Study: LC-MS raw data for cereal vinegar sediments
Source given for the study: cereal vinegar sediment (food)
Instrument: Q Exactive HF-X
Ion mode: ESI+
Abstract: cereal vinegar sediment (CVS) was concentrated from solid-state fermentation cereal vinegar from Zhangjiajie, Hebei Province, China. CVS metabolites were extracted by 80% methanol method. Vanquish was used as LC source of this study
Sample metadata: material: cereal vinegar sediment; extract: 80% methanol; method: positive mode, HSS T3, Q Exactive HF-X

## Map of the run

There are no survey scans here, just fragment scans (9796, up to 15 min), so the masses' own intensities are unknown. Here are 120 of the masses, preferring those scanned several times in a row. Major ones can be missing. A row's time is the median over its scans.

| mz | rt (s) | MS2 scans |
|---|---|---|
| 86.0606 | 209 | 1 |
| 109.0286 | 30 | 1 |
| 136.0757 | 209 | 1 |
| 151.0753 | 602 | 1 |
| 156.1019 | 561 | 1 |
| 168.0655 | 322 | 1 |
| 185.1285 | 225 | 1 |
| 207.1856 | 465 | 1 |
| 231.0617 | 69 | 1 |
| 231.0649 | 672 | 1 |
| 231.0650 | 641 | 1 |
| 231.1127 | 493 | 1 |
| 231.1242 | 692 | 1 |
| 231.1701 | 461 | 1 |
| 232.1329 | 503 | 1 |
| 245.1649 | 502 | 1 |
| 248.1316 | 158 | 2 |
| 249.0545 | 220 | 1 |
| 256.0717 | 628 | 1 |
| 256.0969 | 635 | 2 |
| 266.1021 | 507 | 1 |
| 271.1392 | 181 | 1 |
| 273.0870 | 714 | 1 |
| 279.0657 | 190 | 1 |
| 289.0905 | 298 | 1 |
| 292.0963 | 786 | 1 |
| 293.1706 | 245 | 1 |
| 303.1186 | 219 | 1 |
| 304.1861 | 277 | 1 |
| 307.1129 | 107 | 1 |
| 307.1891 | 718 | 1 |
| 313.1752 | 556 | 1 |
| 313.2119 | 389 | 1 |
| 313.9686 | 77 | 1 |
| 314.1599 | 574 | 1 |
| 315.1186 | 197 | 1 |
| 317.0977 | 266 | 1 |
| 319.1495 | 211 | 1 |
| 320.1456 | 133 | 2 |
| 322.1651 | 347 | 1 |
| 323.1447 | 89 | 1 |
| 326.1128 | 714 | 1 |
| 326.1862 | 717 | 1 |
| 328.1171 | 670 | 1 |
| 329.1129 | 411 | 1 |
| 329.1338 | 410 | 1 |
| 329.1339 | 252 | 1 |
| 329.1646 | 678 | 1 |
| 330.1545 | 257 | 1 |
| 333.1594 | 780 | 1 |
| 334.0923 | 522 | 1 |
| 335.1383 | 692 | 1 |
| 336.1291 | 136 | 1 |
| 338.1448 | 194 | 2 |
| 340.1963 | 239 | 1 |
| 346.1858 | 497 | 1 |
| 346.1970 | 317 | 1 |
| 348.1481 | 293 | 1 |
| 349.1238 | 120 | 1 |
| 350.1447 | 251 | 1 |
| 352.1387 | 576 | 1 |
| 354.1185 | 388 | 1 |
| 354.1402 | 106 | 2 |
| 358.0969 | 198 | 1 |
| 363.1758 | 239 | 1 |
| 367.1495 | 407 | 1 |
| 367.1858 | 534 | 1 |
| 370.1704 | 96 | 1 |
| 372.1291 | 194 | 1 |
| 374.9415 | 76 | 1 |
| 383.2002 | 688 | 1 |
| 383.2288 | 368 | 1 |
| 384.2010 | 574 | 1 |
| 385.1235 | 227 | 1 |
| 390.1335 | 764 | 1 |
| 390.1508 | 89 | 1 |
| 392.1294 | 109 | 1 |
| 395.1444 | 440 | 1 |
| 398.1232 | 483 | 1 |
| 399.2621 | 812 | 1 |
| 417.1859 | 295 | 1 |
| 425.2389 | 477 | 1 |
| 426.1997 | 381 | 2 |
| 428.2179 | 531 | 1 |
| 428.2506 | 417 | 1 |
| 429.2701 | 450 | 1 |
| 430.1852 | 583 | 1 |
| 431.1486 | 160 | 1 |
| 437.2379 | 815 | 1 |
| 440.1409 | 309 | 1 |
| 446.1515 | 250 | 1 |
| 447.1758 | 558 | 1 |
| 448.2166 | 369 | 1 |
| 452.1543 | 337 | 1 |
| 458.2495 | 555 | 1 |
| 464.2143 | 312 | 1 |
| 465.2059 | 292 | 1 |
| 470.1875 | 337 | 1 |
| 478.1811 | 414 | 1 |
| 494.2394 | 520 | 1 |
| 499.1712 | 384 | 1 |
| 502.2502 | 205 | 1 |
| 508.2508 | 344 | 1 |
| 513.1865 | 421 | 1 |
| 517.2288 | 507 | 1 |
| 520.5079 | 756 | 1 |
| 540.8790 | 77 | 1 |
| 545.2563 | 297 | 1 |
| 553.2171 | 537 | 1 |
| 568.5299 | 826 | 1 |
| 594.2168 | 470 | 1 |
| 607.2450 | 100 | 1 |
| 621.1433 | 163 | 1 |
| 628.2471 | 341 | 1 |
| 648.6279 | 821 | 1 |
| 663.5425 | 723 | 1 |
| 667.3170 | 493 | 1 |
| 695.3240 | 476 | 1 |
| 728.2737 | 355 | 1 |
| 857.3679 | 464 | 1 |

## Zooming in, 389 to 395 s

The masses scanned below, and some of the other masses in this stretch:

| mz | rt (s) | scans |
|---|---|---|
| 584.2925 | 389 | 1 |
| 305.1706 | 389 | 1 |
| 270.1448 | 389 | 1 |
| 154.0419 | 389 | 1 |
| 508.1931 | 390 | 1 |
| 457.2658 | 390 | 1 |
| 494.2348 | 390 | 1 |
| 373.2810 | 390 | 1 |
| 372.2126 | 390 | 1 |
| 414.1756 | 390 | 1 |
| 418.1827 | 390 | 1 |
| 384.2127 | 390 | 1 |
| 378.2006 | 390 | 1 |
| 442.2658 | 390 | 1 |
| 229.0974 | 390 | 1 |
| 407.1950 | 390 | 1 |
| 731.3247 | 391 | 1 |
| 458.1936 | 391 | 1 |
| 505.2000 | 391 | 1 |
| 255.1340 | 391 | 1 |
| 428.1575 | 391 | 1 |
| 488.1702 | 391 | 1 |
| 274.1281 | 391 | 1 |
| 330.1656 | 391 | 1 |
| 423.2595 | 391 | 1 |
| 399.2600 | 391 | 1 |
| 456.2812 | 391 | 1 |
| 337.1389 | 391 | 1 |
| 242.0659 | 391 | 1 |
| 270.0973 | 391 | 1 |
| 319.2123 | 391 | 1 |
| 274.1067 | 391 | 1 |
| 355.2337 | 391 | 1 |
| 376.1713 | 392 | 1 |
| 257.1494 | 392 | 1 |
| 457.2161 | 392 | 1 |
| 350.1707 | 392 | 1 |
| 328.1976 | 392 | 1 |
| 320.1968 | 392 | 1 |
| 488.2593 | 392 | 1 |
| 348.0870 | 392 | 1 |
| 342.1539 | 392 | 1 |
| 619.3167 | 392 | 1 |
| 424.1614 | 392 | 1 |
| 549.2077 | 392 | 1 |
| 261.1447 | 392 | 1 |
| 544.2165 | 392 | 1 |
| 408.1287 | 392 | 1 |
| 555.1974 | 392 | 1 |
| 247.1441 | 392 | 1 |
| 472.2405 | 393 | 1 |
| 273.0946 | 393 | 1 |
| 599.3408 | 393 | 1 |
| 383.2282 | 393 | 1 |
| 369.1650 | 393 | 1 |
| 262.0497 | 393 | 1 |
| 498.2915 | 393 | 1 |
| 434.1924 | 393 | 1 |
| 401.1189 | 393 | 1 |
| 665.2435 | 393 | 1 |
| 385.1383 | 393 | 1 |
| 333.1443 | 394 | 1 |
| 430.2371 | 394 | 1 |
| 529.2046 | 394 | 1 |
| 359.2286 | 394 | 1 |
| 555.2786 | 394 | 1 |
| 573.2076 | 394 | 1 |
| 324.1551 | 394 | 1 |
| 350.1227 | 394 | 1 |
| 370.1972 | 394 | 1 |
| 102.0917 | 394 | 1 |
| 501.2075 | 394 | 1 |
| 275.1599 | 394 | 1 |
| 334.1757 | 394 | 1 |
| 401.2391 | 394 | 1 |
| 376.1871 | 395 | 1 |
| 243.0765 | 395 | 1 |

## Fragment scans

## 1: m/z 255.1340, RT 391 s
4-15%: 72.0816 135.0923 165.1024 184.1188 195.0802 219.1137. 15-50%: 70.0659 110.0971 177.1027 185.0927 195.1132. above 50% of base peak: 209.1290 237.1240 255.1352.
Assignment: Ion C12H19N2O4+, likely [M+H]+ of C12H18N2O4; structure open.
Peak formulas, by exact mass: 70.0659 C4H8N+; 72.0816 C4H10N+; 110.0971 C7H12N+; 135.0923 C8H11N2+; 165.1024 C9H13N2O+ (loss of C3H6O3); 177.1027 C10H13N2O+ (loss of C2H6O3); 185.0927 C8H13N2O3+ (loss of C4H6O); 195.1132 C10H15N2O2+ (loss of C2H4O2); 209.1290 C11H17N2O2+ (loss of CH2O2); 219.1137 C12H15N2O2+ (loss of 2 H2O); 237.1240 C12H17N2O3+ (loss of H2O); 255.1352 precursor

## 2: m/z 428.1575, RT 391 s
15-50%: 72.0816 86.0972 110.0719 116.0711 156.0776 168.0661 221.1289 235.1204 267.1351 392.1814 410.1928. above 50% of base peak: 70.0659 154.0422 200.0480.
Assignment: By mass alone: 168.0661 C8H10NO3+, 156.0776 C6H10N3O2+, 116.0711 C5H10NO2+, 110.0719 C5H8N3+, 86.0972 C5H12N+, 72.0816 C4H10N+, 70.0659 C4H8N+.

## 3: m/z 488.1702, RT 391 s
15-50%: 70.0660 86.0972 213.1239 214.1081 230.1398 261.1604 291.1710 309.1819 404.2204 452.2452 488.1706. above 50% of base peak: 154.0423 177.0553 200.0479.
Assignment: By mass alone: 86.0972 C5H12N+, 70.0660 C4H8N+.

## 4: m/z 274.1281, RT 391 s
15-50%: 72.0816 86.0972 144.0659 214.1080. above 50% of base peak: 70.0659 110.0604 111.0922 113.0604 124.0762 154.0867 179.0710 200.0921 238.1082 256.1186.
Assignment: Composition C12H20NO6+; not identified further.
Peak formulas, by exact mass: 70.0659 C4H8N+; 72.0816 C4H10N+; 86.0972 C5H12N+; 110.0604 C6H8NO+; 113.0604 C6H9O2+; 124.0762 C7H10NO+; 144.0659 C6H10NO3+; 154.0867 C8H12NO2+; 179.0710 C10H11O3+; 200.0921 C9H14NO4+ (loss of C3H6O2); 214.1080 C10H16NO4+ (loss of C2H4O2); 238.1082 C12H16NO4+ (loss of 2 H2O); 256.1186 C12H18NO5+ (loss of H2O)

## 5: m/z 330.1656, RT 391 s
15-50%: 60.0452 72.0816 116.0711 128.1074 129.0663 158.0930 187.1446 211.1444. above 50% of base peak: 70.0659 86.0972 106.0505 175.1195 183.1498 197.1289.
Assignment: Composition C14H24N3O6+; not identified further. This scan alone may not settle the call.
Peak formulas, by exact mass: 60.0452 C2H6NO+; 70.0659 C4H8N+; 72.0816 C4H10N+; 86.0972 C5H12N+; 106.0505 C3H8NO3+; 116.0711 C5H10NO2+; 128.1074 C7H14NO+; 129.0663 C5H9N2O2+; 158.0930 C6H12N3O2+; 183.1498 C10H19N2O+; 187.1446 C9H19N2O2+; 197.1289 C10H17N2O2+; 211.1444 C11H19N2O2+

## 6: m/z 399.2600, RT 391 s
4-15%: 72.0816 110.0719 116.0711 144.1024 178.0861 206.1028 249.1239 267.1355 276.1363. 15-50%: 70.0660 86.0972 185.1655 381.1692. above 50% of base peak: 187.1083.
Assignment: Ion C19H35N4O5+, likely [M+H]+ of C19H34N4O5; structure open. Likely class: Polypeptides.
Peak formulas, by exact mass: 70.0660 C4H8N+; 72.0816 C4H10N+; 86.0972 C5H12N+; 110.0719 C5H8N3+; 116.0711 C5H10NO2+; 144.1024 C7H14NO2+; 185.1655 C10H21N2O+; 187.1083 C8H15N2O3+; 206.1028 C8H16NO5+; 267.1355 C13H19N2O4+; 276.1363 C16H20O4+•

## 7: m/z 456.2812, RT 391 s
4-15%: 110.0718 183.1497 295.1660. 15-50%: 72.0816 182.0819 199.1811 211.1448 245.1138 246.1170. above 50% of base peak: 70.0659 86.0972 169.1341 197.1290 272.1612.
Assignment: Tentative composition C21H38N5O6+.
Peak formulas, by exact mass: 70.0659 C4H8N+; 72.0816 C4H10N+; 86.0972 C5H12N+; 110.0718 C5H8N3+; 169.1341 C9H17N2O+; 182.0819 C9H12NO3+; 183.1497 C10H19N2O+; 197.1290 C10H17N2O2+; 199.1811 C11H23N2O+; 211.1448 C11H19N2O2+; 245.1138 C10H17N2O5+; 246.1170 C17H14N2+•; 272.1612 C12H22N3O4+; 295.1660 C15H23N2O4+

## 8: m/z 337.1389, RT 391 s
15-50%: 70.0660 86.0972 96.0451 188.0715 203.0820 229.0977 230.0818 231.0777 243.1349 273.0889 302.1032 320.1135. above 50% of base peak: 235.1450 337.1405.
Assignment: Composition C16H21N2O6+; not identified further.
Peak formulas, by exact mass: 70.0660 C4H8N+; 86.0972 C5H12N+; 96.0451 C5H6NO+; 188.0715 C11H10NO2+; 203.0820 C11H11N2O2+; 229.0977 C13H13N2O2+; 230.0818 C13H12NO3+; 231.0777 C12H11N2O3+; 235.1450 C13H19N2O2+; 273.0889 C14H13N2O4+; 302.1032 C16H16NO5+ (loss of H2O + NH3); 320.1135 C16H18NO6+ (loss of NH3); 337.1405 precursor

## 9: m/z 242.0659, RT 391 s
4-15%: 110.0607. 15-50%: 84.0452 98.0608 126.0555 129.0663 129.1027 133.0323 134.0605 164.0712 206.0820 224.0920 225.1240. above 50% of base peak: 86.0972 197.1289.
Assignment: By mass alone: 126.0555 C6H8NO2+, 110.0607 C6H8NO+, 98.0608 C5H8NO+, 86.0972 C5H12N+, 84.0452 C4H6NO+.

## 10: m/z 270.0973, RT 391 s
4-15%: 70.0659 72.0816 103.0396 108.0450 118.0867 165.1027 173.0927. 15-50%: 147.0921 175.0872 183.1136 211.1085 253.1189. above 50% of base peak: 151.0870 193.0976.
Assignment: Tentative composition C12H16NO6+. May be an in-source fragment. Much of the strong signal is not assigned to this ion.

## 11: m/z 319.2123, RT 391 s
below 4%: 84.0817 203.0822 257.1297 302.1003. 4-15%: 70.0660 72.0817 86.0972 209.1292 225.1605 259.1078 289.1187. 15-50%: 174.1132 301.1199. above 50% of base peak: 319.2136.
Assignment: By mass alone: 86.0972 C5H12N+, 84.0817 C5H10N+, 72.0817 C4H10N+, 70.0660 C4H8N+.

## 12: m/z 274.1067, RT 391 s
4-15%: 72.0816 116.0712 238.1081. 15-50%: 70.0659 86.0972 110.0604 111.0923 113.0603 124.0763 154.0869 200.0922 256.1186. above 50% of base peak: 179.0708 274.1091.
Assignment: Composition C15H16NO4+; not identified further. This scan alone may not settle the call.
Peak formulas, by exact mass: 70.0659 C4H8N+; 72.0816 C4H10N+; 110.0604 C6H8NO+; 113.0603 C6H9O2+; 116.0712 C5H10NO2+; 124.0763 C7H10NO+; 154.0869 C8H12NO2+; 179.0708 C10H11O3+ (loss of C5H5NO); 274.1091 precursor

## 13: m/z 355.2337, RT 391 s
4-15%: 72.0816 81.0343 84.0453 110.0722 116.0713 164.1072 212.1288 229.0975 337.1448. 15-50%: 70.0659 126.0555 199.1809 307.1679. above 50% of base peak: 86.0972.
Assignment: Tentative composition C17H31N4O4+.
Peak formulas, by exact mass: 70.0659 C4H8N+; 72.0816 C4H10N+; 81.0343 C5H5O+; 84.0453 C4H6NO+; 86.0972 C5H12N+; 110.0722 C5H8N3+; 116.0713 C5H10NO2+; 126.0555 C6H8NO2+; 164.1072 C10H14NO+; 199.1809 C11H23N2O+; 212.1288 C11H18NO3+

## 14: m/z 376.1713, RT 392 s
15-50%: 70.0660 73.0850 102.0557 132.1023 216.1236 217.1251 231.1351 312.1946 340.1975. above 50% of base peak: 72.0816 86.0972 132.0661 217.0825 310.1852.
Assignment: Tentative composition C15H26N3O8+. The call may need more than this one scan.
Peak formulas, by exact mass: 70.0660 C4H8N+; 72.0816 C4H10N+; 86.0972 C5H12N+; 102.0557 C4H8NO2+; 132.0661 C5H10NO3+; 132.1023 C6H14NO2+; 216.1236 C10H18NO4+; 217.0825 C8H13N2O5+; 231.1351 C10H19N2O4+
Structure candidates for C15H25N3O8 [M+H]+, most likely first: Glu-Asp-Ile, CCC(C)C(NC(=O)C(CC(=O)O)NC(=O)C(N)CCC(=O)O)C(=O)O (15%); Glu-Asp-Leu, CC(C)CC(NC(=O)C(CC(=O)O)NC(=O)C(N)CCC(=O)O)C(=O)O (5%); other (80%)

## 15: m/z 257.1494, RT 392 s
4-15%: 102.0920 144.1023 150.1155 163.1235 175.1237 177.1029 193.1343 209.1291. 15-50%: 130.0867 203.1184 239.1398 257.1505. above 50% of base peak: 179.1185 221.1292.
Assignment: Ion C12H21N2O4+, likely [M+H]+ of C12H20N2O4; structure open.
Peak formulas, by exact mass: 102.0920 C5H12NO+; 130.0867 C6H12NO2+; 144.1023 C7H14NO2+; 163.1235 C10H15N2+ (loss of C2H6O4); 175.1237 C11H15N2+; 177.1029 C10H13N2O+; 179.1185 C10H15N2O+ (loss of C2H6O3); 193.1343 C11H17N2O+ (loss of CH2O2 + H2O); 203.1184 C12H15N2O+ (loss of 3 H2O); 209.1291 C11H17N2O2+ (loss of CH4O2); 221.1292 C12H17N2O2+ (loss of 2 H2O); 239.1398 C12H19N2O3+ (loss of H2O); 257.1505 precursor
Structure candidates for C12H20N2O4 [M+H]+, most likely first: 4-[5-(3,4-dihydroxybutyl)pyrazin-2-yl]butane-1,2-diol, OCC(O)CCc1cnc(CCC(O)CO)cn1 (8%); CCCCc1cnc(C(O)C(O)C(O)CO)cn1 (in silico) (5%); other (87%)

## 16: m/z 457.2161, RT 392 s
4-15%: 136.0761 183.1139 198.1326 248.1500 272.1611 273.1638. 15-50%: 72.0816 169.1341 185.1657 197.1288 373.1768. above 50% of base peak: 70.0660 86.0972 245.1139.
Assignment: By mass alone: 169.1341 C9H17N2O+, 136.0761 C8H10NO+, 86.0972 C5H12N+, 72.0816 C4H10N+, 70.0660 C4H8N+.

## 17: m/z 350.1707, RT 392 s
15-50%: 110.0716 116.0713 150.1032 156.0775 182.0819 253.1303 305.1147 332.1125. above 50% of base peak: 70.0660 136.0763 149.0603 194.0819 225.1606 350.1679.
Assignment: Neutral losses: C2H7N to 305.1147. Tentative formulas, best first: C17H24N3O5+, score 0.59. If right, neutral C17H23N3O5, [M+H]+. Under C17H24N3O5+: assigned product ions: 305.1147 C15H17N2O5+, 225.1606 C12H21N2O2+, 194.0819 C10H12NO3+, 182.0819 C9H12NO3+, 156.0775 C6H10N3O2+, 150.1032 C8H12N3+, 149.0603 C9H9O2+, 136.0763 C8H10NO+, 116.0713 C5H10NO2+, 110.0716 C5H8N3+, 70.0660 C4H8N+.

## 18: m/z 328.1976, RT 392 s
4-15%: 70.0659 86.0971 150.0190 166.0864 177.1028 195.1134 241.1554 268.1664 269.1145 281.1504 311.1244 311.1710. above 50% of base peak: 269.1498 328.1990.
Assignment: By mass alone: 86.0971 C5H12N+, 70.0659 C4H8N+.

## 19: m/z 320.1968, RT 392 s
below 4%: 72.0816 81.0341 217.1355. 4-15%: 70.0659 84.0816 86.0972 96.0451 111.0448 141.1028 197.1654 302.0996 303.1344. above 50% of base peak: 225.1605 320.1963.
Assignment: Tentative formulas, best first: C17H26N3O3+, score 0.71. If right, neutral C17H25N3O3, [M+H]+. Under C17H26N3O3+: assigned product ions: 225.1605 C12H21N2O2+, 197.1654 C11H21N2O+, 141.1028 C7H13N2O+, 111.0448 C6H7O2+, 96.0451 C5H6NO+, 86.0972 C5H12N+, 84.0816 C5H10N+, 70.0659 C4H8N+.

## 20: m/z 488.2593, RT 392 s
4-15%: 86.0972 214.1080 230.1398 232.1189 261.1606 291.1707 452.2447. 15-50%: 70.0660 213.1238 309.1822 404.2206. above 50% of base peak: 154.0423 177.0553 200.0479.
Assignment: By mass alone: 86.0972 C5H12N+, 70.0660 C4H8N+.

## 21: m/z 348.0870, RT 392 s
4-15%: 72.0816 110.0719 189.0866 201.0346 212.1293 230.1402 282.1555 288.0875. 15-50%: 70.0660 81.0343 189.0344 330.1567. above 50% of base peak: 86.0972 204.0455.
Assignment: By mass alone: 86.0972 C5H12N+, 81.0343 C5H5O+, 72.0816 C4H10N+, 70.0660 C4H8N+. Tentative formulas, best first: C20H14NO5+, score 0.60.

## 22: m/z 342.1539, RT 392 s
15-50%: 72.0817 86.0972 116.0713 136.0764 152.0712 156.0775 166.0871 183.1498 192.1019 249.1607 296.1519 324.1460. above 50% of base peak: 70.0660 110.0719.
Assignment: Neutral losses: H2O to 324.1460. By mass alone: 156.0775 C6H10N3O2+, 152.0712 C8H10NO2+, 136.0764 C8H10NO+, 116.0713 C5H10NO2+, 110.0719 C5H8N3+, 86.0972 C5H12N+, 72.0817 C4H10N+, 70.0660 C4H8N+.

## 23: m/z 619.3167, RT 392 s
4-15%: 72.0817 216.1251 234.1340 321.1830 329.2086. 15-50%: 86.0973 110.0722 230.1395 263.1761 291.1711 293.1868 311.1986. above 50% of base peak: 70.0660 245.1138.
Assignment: By mass alone: 86.0973 C5H12N+, 72.0817 C4H10N+, 70.0660 C4H8N+.

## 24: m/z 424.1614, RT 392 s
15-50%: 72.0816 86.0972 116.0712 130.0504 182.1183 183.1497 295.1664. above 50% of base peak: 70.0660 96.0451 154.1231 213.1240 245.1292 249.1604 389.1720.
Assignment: By mass alone: 154.1231 C9H16NO+, 130.0504 C5H8NO3+, 116.0712 C5H10NO2+, 96.0451 C5H6NO+, 86.0972 C5H12N+, 72.0816 C4H10N+, 70.0660 C4H8N+.

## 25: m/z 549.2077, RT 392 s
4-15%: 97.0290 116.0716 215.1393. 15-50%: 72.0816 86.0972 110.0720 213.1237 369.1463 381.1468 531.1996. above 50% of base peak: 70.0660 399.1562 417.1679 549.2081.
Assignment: Neutral losses: H2O to 531.1996, C5H8O4 to 417.1679, C6H12O6 to 369.1463. By mass alone: 116.0716 C5H10NO2+, 110.0720 C5H8N3+, 97.0290 C5H5O2+, 86.0972 C5H12N+, 72.0816 C4H10N+, 70.0660 C4H8N+.

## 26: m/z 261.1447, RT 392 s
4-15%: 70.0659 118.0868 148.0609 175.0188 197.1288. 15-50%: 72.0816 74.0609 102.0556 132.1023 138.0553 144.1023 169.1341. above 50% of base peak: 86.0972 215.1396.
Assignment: Ion C11H21N2O5+, likely [M+H]+ of C11H20N2O5; structure open. Likely class: Carboxylic acids and derivatives.
Peak formulas, by exact mass: 70.0659 C4H8N+; 72.0816 C4H10N+; 74.0609 C3H8NO+; 86.0972 C5H12N+; 102.0556 C4H8NO2+; 118.0868 C5H12NO2+; 132.1023 C6H14NO2+; 138.0553 C7H8NO2+; 144.1023 C7H14NO2+; 148.0609 C5H10NO4+; 169.1341 C9H17N2O+ (loss of C2H4O4); 197.1288 C10H17N2O2+ (loss of CH2O2 + H2O); 215.1396 C10H19N2O3+ (loss of CH2O2)

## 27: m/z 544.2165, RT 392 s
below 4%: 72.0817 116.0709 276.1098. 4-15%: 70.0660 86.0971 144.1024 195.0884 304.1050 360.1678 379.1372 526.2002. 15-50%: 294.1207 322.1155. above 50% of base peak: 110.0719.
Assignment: By mass alone: 144.1024 C7H14NO2+, 110.0719 C5H8N3+, 86.0971 C5H12N+, 70.0660 C4H8N+.

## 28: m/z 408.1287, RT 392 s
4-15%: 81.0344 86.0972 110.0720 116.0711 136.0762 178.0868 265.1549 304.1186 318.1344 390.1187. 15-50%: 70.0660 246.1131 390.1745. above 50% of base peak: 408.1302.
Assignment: By mass alone: 136.0762 C8H10NO+, 116.0711 C5H10NO2+, 110.0720 C5H8N3+, 86.0972 C5H12N+, 81.0344 C5H5O+, 70.0660 C4H8N+.

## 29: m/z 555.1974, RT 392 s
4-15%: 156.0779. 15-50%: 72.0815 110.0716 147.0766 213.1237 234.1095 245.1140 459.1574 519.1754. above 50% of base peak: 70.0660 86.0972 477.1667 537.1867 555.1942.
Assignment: By mass alone: 147.0766 C5H11N2O3+, 110.0716 C5H8N3+, 86.0972 C5H12N+, 72.0815 C4H10N+, 70.0660 C4H8N+.

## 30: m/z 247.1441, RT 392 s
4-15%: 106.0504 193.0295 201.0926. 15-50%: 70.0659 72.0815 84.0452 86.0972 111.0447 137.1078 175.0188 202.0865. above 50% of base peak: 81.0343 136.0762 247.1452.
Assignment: Tentative composition C14H19N2O2+.
Peak formulas, by exact mass: 70.0659 C4H8N+; 72.0815 C4H10N+; 81.0343 C5H5O+; 84.0452 C4H6NO+; 86.0972 C5H12N+; 111.0447 C6H7O2+; 136.0762 C8H10NO+; 137.1078 C8H13N2+; 201.0926 C13H13O2+ (loss of CH6N2); 202.0865 C12H12NO2+ (loss of C2H7N); 247.1452 precursor

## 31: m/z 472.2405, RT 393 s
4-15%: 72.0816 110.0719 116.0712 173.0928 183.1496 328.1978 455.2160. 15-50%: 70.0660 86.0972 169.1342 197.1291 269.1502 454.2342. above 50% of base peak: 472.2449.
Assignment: Neutral losses: NH3 to 455.2160. By mass alone: 173.0928 C7H13N2O3+, 169.1342 C9H17N2O+, 116.0712 C5H10NO2+, 110.0719 C5H8N3+, 86.0972 C5H12N+, 72.0816 C4H10N+, 70.0660 C4H8N+. Tentative formulas, best first: C20H34N5O8+, score 0.43; C21H38N5O3S2+, score 0.10.

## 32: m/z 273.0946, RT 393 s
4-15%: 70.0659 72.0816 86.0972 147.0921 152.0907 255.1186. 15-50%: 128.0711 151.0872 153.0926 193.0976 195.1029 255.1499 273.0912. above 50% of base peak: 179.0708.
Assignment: By mass alone: 151.0872 C8H11N2O+, 147.0921 C9H11N2+, 128.0711 C6H10NO2+, 86.0972 C5H12N+, 72.0816 C4H10N+, 70.0659 C4H8N+.

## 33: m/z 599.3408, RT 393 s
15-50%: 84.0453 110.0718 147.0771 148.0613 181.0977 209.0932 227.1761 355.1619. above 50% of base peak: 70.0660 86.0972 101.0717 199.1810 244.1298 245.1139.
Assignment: Ion C27H47N6O9+, likely [M+H]+ of C27H46N6O9; structure open.
Peak formulas, by exact mass: 70.0660 C4H8N+; 84.0453 C4H6NO+; 86.0972 C5H12N+; 101.0717 C4H9N2O+; 110.0718 C5H8N3+; 147.0771 C5H11N2O3+; 148.0613 C5H10NO4+; 181.0977 C9H13N2O2+; 199.1810 C11H23N2O+; 209.0932 C10H13N2O3+; 227.1761 C12H23N2O2+; 244.1298 C10H18N3O4+; 245.1139 C10H17N2O5+; 355.1619 C15H23N4O6+

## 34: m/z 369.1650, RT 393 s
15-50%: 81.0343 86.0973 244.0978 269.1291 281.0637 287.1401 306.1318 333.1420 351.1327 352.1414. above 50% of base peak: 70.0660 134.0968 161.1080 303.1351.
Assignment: Tentative composition C17H25N2O7+. The call may need more than this one scan.
Peak formulas, by exact mass: 70.0660 C4H8N+; 81.0343 C5H5O+; 86.0973 C5H12N+; 134.0968 C9H12N+; 161.1080 C10H13N2+; 244.0978 C14H14NO3+; 269.1291 C16H17N2O2+; 287.1401 C16H19N2O3+; 303.1351 C16H19N2O4+; 351.1327 C17H21NO7+•; 352.1414 C17H22NO7+ (loss of NH3)

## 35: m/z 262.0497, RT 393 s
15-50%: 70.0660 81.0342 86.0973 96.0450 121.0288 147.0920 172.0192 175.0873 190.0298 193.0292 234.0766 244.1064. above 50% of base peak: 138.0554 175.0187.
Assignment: By mass alone: 138.0554 C7H8NO2+, 96.0450 C5H6NO+, 86.0973 C5H12N+, 81.0342 C5H5O+, 70.0660 C4H8N+.

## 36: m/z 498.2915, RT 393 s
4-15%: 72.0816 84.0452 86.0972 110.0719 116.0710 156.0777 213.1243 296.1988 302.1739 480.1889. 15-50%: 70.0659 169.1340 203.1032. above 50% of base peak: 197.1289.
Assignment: Ion C23H40N5O7+, likely [M+H]+ of C23H39N5O7; structure open.
Peak formulas, by exact mass: 70.0659 C4H8N+; 72.0816 C4H10N+; 84.0452 C4H6NO+; 86.0972 C5H12N+; 110.0719 C5H8N3+; 116.0710 C5H10NO2+; 156.0777 C6H10N3O2+; 169.1340 C9H17N2O+; 197.1289 C10H17N2O2+; 203.1032 C8H15N2O4+; 213.1243 C10H17N2O3+; 296.1988 C15H26N3O3+

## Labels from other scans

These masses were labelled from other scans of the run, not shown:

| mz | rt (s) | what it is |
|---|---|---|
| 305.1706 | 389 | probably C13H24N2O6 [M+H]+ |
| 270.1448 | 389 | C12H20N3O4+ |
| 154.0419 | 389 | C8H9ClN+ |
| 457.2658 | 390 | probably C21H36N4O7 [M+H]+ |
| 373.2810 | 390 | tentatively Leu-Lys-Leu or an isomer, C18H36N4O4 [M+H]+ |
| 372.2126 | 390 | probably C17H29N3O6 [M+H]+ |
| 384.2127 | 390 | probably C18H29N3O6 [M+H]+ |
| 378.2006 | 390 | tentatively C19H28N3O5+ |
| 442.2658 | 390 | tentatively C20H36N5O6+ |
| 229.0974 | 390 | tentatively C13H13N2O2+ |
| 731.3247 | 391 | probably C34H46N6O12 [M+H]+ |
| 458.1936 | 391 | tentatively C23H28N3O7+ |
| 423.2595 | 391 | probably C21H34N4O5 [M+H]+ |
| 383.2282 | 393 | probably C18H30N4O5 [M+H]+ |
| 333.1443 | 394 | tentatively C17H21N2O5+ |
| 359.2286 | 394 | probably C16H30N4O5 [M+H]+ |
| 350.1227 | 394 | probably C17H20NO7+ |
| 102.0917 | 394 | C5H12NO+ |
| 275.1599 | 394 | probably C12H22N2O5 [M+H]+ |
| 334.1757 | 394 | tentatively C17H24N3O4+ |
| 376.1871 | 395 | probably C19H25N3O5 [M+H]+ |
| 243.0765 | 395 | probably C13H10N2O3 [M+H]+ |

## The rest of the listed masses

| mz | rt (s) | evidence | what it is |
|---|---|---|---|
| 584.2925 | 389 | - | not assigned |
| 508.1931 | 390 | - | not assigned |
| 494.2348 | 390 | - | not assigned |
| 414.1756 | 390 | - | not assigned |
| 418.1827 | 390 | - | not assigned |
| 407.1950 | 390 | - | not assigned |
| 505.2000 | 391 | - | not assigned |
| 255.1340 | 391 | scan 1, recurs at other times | probably C12H18N2O4 [M+H]+ (perhaps background, or a peak's tail) |
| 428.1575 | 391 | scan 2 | not assigned |
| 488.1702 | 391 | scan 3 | not assigned |
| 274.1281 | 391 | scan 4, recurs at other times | C12H20NO6+ (perhaps background, or a peak's tail) |
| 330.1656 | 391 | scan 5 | probably C14H24N3O6+ |
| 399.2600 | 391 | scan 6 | probably C19H34N4O5 [M+H]+ |
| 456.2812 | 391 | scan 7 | tentatively C21H38N5O6+ |
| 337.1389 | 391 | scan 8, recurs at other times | C16H21N2O6+ (perhaps background, or a peak's tail) |
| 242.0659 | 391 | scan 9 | not assigned |
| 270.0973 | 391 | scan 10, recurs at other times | tentatively C12H16NO6+ (the spectrum may be mixed) (perhaps background, or a peak's tail) |
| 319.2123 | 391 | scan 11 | not assigned |
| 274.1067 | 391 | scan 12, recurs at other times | probably C15H16NO4+ (perhaps background, or a peak's tail) |
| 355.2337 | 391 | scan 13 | tentatively C17H31N4O4+ |
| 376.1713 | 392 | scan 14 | tentatively C15H26N3O8+ |
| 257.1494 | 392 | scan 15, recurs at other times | probably C12H20N2O4 [M+H]+ (perhaps background, or a peak's tail) |
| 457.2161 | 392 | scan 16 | not assigned |
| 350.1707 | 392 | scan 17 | not assigned |
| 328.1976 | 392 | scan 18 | not assigned |
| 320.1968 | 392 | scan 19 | not assigned |
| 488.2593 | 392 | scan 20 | not assigned |
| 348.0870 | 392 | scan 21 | not assigned |
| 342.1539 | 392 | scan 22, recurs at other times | not assigned (perhaps background, or a peak's tail) |
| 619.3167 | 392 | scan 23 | not assigned |
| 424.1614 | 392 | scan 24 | not assigned |
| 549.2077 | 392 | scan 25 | not assigned |
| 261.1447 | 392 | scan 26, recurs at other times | probably C11H20N2O5 [M+H]+ (perhaps background, or a peak's tail) |
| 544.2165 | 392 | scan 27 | not assigned |
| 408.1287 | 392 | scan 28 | not assigned |
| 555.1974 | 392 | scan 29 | not assigned |
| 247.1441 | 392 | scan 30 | tentatively C14H19N2O2+ |
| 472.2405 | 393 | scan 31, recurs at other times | not assigned (perhaps background, or a peak's tail) |
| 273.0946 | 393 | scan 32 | not assigned |
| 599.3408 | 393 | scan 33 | probably C27H46N6O9 [M+H]+ |
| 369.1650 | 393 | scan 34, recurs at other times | tentatively C17H25N2O7+ (perhaps background, or a peak's tail) |
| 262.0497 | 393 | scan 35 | not assigned |
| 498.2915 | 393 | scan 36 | probably C23H39N5O7 [M+H]+ |
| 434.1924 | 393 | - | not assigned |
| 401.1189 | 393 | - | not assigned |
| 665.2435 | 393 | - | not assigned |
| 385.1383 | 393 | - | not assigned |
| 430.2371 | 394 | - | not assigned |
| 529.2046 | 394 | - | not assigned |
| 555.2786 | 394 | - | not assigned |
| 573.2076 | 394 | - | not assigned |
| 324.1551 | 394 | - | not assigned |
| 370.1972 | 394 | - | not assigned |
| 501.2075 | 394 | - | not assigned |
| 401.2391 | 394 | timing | probably [M+NH4]+ of the molecule that gives 384.2127 (C18H29N3O6) |

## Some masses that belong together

- At 390 s, 2 masses probably come from one molecule, C18H29N3O6: 384.2127 [M+H]+ and 401.2391 [M+NH4]+.